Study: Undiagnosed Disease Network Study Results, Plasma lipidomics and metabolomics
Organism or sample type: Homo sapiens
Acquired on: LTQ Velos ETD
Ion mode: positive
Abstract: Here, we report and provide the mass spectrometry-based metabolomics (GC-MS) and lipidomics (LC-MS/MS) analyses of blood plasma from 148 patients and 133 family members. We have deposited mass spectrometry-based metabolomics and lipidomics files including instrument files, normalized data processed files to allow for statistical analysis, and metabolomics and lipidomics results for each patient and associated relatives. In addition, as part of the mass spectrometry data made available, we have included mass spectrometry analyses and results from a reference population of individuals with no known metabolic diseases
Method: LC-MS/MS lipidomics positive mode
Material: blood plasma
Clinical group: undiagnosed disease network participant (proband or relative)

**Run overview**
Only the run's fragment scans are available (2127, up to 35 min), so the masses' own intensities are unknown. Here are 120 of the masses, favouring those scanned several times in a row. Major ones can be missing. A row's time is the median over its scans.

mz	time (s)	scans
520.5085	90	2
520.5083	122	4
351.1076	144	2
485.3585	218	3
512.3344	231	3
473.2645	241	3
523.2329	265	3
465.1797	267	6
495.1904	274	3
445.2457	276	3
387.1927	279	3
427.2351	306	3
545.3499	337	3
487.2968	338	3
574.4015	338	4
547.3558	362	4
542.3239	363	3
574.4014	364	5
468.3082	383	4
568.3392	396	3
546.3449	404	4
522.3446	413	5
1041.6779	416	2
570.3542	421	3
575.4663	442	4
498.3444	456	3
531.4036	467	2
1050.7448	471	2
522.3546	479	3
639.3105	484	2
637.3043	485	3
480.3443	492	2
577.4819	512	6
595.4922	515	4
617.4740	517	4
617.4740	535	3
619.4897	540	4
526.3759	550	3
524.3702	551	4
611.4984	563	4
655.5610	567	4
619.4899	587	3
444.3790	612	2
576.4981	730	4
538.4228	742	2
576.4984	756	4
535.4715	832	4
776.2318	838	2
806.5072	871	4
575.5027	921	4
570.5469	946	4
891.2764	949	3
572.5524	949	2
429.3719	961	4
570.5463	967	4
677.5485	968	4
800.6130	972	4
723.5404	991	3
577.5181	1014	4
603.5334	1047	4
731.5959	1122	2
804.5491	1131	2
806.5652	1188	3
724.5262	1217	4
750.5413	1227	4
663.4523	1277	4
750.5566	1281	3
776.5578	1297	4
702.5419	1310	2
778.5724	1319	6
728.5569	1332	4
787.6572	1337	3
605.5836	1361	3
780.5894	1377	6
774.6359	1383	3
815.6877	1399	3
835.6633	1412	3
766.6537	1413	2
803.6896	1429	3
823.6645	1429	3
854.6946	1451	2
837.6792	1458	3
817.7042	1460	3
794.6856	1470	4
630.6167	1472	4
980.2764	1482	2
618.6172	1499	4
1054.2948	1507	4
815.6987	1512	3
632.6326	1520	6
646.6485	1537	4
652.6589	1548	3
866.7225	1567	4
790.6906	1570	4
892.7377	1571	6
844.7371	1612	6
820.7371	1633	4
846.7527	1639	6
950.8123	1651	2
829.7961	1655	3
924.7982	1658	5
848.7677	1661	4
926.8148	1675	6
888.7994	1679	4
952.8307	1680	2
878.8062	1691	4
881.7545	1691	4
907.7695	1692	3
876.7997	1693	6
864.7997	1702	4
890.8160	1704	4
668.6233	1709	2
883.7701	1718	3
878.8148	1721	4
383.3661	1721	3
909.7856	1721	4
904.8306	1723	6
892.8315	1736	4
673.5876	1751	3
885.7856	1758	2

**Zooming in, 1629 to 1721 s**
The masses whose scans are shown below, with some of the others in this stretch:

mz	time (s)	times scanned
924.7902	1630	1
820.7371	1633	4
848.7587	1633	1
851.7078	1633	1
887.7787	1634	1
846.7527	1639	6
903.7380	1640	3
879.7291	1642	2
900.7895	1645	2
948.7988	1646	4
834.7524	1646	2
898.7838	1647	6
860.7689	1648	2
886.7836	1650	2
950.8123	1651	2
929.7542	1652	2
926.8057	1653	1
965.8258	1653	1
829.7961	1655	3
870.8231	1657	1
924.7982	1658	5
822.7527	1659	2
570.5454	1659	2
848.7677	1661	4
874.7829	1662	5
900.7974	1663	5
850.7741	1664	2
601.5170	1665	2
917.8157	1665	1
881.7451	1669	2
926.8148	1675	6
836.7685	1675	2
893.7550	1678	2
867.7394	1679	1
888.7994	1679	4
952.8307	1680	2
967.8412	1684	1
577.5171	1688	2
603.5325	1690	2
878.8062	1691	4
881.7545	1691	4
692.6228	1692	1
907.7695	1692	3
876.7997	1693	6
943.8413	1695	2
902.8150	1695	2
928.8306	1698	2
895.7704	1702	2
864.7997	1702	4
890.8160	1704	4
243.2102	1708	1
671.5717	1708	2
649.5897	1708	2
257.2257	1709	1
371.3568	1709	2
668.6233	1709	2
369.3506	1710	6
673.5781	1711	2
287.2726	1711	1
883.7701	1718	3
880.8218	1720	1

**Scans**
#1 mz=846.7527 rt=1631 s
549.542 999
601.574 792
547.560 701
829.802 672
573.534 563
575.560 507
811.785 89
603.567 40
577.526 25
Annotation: Tentative composition C53H100NO6+.

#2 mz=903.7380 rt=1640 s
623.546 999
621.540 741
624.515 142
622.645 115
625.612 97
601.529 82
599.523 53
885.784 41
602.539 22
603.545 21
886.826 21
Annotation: The ion is C57H100NaO6+. This scan alone may not settle the call.

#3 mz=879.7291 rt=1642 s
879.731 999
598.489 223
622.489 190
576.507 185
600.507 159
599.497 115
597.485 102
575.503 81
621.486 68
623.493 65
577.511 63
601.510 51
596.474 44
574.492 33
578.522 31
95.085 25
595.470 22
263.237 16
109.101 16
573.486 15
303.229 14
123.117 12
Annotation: By mass alone: 123.117 C9H15+, 109.101 C8H13+, 95.085 C7H11+. No formula scored well. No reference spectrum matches.

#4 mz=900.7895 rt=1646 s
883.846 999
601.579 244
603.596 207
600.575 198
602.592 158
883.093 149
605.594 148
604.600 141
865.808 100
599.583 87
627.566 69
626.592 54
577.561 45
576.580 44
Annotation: Tentative composition C57H104NO6+. The selected precursor is its M+2 isotope peak.

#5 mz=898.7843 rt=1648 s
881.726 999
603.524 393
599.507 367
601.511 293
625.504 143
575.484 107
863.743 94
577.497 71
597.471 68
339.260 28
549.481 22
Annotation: The ion is C57H104NO6+.

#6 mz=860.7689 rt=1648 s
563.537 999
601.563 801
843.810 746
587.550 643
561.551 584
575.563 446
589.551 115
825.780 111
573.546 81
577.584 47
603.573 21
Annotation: Tentative composition C54H102NO6+.

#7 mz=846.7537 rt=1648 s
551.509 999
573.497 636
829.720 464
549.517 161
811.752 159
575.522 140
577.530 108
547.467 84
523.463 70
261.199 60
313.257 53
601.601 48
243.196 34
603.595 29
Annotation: Tentative composition C53H100NO6+.

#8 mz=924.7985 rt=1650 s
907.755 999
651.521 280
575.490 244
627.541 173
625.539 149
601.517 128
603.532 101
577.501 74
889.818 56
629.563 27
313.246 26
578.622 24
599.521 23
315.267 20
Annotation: The ion is C59H106NO6+.

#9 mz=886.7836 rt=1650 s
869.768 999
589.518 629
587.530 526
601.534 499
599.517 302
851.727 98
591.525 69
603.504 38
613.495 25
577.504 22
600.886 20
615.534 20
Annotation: The ion is C56H104NO6+. This scan alone may not settle the call.

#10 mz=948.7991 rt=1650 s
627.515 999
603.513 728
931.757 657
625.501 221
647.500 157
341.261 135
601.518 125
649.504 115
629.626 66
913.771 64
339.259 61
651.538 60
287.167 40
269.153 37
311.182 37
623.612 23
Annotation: The ion is C61H106NO6+. This scan alone may not settle the call.

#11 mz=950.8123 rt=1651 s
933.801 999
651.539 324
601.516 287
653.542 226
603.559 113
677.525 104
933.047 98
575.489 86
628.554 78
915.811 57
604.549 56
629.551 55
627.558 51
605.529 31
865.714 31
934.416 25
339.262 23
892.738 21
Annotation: The ion is C61H108NO6+. This scan alone may not settle the call. Much of the strong signal is not assigned to this ion.

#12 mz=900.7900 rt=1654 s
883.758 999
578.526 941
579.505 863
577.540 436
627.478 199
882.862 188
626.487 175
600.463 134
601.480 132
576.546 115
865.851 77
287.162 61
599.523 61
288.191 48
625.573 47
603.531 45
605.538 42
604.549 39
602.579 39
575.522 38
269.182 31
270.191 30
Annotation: Tentative composition C57H104NO6+. The selected precursor is its M+2 isotope peak.

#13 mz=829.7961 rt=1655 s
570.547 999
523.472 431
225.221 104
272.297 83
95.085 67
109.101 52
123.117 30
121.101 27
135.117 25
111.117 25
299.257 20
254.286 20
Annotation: By mass alone: 109.101 C8H13+, 95.085 C7H11+. No formula scored well. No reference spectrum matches.

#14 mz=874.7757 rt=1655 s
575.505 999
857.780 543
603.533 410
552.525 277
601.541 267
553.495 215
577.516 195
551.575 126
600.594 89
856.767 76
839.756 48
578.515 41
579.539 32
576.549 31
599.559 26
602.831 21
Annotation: Tentative composition C55H102NO6+. The selected precursor is its M+2 isotope peak.

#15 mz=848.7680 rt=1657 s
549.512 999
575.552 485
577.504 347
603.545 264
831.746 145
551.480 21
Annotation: Tentative composition C53H102NO6+.

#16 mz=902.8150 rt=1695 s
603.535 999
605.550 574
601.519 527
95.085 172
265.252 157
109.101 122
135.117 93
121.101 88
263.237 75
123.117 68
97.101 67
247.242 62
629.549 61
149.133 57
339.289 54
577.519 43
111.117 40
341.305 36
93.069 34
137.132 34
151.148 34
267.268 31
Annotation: [M+NH4]+ of TG 54:3, C57H104O6 (rule-based lipid annotation). Only the total of carbons and double bonds is known.
Peak formulas, by exact mass: 95.085: C7H11+; 97.101: C7H13+; 109.101: C8H13+; 121.101: C9H13+; 123.117: C9H15+; 135.117: C10H15+; 149.133: C11H17+; 247.242: C18H31+; 263.237: C18H31O+; 265.252: C18H33O+; 339.289: C21H39O3+; 577.519: C37H69O4+; 601.519: C39H69O4+; 603.535: C39H71O4+; 605.550: C39H73O4+; 629.549: C41H73O4+

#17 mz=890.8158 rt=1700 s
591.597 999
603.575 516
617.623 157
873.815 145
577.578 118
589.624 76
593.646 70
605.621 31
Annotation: The ion is C56H108NO6+. This scan alone may not settle the call.

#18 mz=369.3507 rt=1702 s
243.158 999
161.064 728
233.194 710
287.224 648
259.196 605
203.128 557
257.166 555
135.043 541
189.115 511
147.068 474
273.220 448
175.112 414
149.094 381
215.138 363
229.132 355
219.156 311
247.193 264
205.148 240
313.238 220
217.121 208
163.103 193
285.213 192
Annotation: Tentative composition C27H45+. This scan alone may not settle the call. Much of the strong signal is not assigned to this ion.

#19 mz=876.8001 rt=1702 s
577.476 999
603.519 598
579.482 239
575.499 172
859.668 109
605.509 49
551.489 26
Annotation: The ion is C55H106NO6+. This scan alone may not settle the call. Much of the strong signal is not assigned to this ion.

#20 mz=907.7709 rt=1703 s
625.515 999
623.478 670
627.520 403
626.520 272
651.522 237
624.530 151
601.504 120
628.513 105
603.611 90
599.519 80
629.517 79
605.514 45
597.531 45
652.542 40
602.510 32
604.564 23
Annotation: Appears at about the same time as scan 16, and the two masses fit one molecule, C57H104O6, as [M+NH4]+ there and [M+Na]+ here. The ion is then C57H104NaO6+.

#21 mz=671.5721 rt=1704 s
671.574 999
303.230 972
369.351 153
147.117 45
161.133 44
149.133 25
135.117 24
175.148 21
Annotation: [M+Na]+ of C45H76O2. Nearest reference: CE 18:2; the fit is partial. The chain is known only by its carbons and double bonds.
Peak formulas, by exact mass: 161.133: C12H17+; 303.230: C18H32NaO2+; 369.351: C27H45+; 671.574: C45H76NaO2+ precursor

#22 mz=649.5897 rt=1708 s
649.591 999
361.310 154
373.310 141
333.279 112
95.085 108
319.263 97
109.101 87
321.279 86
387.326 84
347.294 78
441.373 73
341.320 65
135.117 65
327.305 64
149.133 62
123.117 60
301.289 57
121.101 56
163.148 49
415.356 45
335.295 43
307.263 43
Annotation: Comes out with scan 21, and the two masses fit one molecule, C45H76O2, as [M+Na]+ there and [M+H]+ here. Tentatively the lipid CE 18:2 (C45H76O2, [M+H]+). Confidence 0.51.
Peak formulas, by exact mass: 95.085: C7H11+; 109.101: C8H13+; 121.101: C9H13+; 123.117: C9H15+; 135.117: C10H15+; 149.133: C11H17+; 163.148: C12H19+; 301.289: C22H37+; 307.263: C20H35O2+; 319.263: C21H35O2+; 321.279: C21H37O2+; 327.305: C24H39+; 333.279: C22H37O2+; 335.295: C22H39O2+; 341.320: C25H41+; 347.294: C23H39O2+; 361.310: C24H41O2+; 373.310: C25H41O2+; 387.326: C26H43O2+; 415.356: C28H47O2+; 441.373: C30H49O2+; 649.591: C45H77O2+ precursor

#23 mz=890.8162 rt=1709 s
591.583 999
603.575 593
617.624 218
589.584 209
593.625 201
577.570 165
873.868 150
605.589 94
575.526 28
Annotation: Tentative composition C56H108NO6+. This scan alone may not settle the call.

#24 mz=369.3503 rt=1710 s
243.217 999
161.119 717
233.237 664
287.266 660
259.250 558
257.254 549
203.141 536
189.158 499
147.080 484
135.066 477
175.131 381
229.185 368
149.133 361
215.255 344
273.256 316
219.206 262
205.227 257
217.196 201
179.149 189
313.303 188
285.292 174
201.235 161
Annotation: Tentative composition C27H45+. This scan alone may not settle the call. Much of the strong signal is not assigned to this ion.

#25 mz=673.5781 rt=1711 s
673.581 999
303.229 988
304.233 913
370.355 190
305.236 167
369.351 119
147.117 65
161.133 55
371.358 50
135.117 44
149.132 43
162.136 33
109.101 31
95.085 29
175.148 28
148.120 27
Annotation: Tentative composition C45H76NaO2+. The selected precursor is its M+2 isotope peak.

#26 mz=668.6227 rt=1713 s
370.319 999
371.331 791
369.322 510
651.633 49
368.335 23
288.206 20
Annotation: Tentative composition C45H80NO2+. The selected precursor is its M+2 isotope peak.

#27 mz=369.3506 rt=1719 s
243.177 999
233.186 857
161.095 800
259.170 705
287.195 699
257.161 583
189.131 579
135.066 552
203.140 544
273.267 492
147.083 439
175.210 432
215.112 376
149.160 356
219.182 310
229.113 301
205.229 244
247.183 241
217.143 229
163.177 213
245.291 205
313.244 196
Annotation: The ion is C27H45+. This scan alone may not settle the call. Much of the strong signal is not assigned to this ion.

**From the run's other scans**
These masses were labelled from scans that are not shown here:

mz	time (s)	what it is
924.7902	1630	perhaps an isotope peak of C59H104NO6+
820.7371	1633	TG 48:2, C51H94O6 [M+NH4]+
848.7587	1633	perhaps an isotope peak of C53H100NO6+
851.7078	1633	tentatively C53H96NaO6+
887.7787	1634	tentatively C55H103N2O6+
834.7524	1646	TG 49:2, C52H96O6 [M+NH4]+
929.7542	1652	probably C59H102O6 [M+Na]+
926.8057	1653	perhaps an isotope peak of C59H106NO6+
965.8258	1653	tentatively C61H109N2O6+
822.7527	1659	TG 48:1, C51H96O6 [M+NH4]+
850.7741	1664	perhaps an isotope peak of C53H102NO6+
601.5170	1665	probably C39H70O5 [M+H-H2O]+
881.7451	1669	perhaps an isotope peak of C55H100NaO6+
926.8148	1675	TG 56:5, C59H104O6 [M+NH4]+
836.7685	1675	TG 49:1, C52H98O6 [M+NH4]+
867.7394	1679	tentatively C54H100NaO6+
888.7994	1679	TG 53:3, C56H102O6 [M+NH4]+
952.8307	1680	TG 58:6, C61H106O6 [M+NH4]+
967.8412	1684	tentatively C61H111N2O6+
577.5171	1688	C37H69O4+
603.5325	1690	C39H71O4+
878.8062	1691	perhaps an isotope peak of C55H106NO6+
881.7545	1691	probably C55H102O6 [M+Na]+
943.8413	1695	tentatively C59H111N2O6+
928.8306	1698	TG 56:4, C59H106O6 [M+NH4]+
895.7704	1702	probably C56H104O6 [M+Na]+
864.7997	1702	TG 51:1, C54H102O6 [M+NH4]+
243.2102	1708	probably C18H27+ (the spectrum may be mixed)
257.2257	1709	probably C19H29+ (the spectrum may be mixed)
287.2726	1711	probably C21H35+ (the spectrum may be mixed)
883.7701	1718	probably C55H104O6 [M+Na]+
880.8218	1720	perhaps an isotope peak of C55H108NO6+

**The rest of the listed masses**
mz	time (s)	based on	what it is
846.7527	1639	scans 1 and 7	tentatively C53H100NO6+
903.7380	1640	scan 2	probably C57H100NaO6+
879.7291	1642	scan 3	unassigned
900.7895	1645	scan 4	perhaps an isotope peak of C57H104NO6+
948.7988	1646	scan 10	probably C61H106NO6+
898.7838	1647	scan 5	probably C57H104NO6+
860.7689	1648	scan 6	tentatively C54H102NO6+
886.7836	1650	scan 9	probably C56H104NO6+
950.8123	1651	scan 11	probably C61H108NO6+ (the spectrum may be mixed)
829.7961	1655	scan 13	unassigned
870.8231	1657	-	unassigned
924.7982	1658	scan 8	probably C59H106NO6+
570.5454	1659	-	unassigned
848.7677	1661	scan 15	tentatively C53H102NO6+
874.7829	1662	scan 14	perhaps an isotope peak of C55H102NO6+
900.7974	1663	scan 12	perhaps an isotope peak of C57H104NO6+
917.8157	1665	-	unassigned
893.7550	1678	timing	probably [M+Na]+ of the molecule that gives 888.7994 (TG 53:3)
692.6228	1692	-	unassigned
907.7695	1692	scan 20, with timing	probably [M+Na]+ of the molecule that gives 902.8150 (TG 54:3)
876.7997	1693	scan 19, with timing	probably [M+NH4]+ of the molecule that gives 881.7545 (C55H102O6)
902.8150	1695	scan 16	TG 54:3, C57H104O6 [M+NH4]+
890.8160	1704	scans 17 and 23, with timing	probably [M+NH4]+ of the molecule that gives 895.7704 (C56H104O6)
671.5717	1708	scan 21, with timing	probably [M+Na]+ of the molecule that gives 649.5897 (tentatively CE 18:2)
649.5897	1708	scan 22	tentatively CE 18:2, C45H76O2 [M+H]+
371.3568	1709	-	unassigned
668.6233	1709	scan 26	perhaps an isotope peak of C45H80NO2+
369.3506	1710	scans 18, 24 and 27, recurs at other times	tentatively C27H45+ (the spectrum may be mixed) (perhaps background, or a peak's tail)
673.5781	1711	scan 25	perhaps an isotope peak of C45H76NaO2+

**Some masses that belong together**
- At 1679 s, 2 masses probably come from one molecule, TG 53:3 (C56H102O6): 888.7994 [M+NH4]+ and 893.7550 [M+Na]+.
- At 1691 s, 2 masses probably come from one molecule, C55H102O6: 881.7545 [M+Na]+ and 876.7997 [M+NH4]+.
- At 1695 s, 2 masses probably come from one molecule, TG 54:3 (C57H104O6): 902.8150 [M+NH4]+ and 907.7695 [M+Na]+.
- At 1702 s, 2 masses probably come from one molecule, C56H104O6: 895.7704 [M+Na]+ and 890.8160 [M+NH4]+.
- At 1708 s, 2 masses probably come from one molecule, tentatively CE 18:2 (C45H76O2): 649.5897 [M+H]+ and 671.5717 [M+Na]+.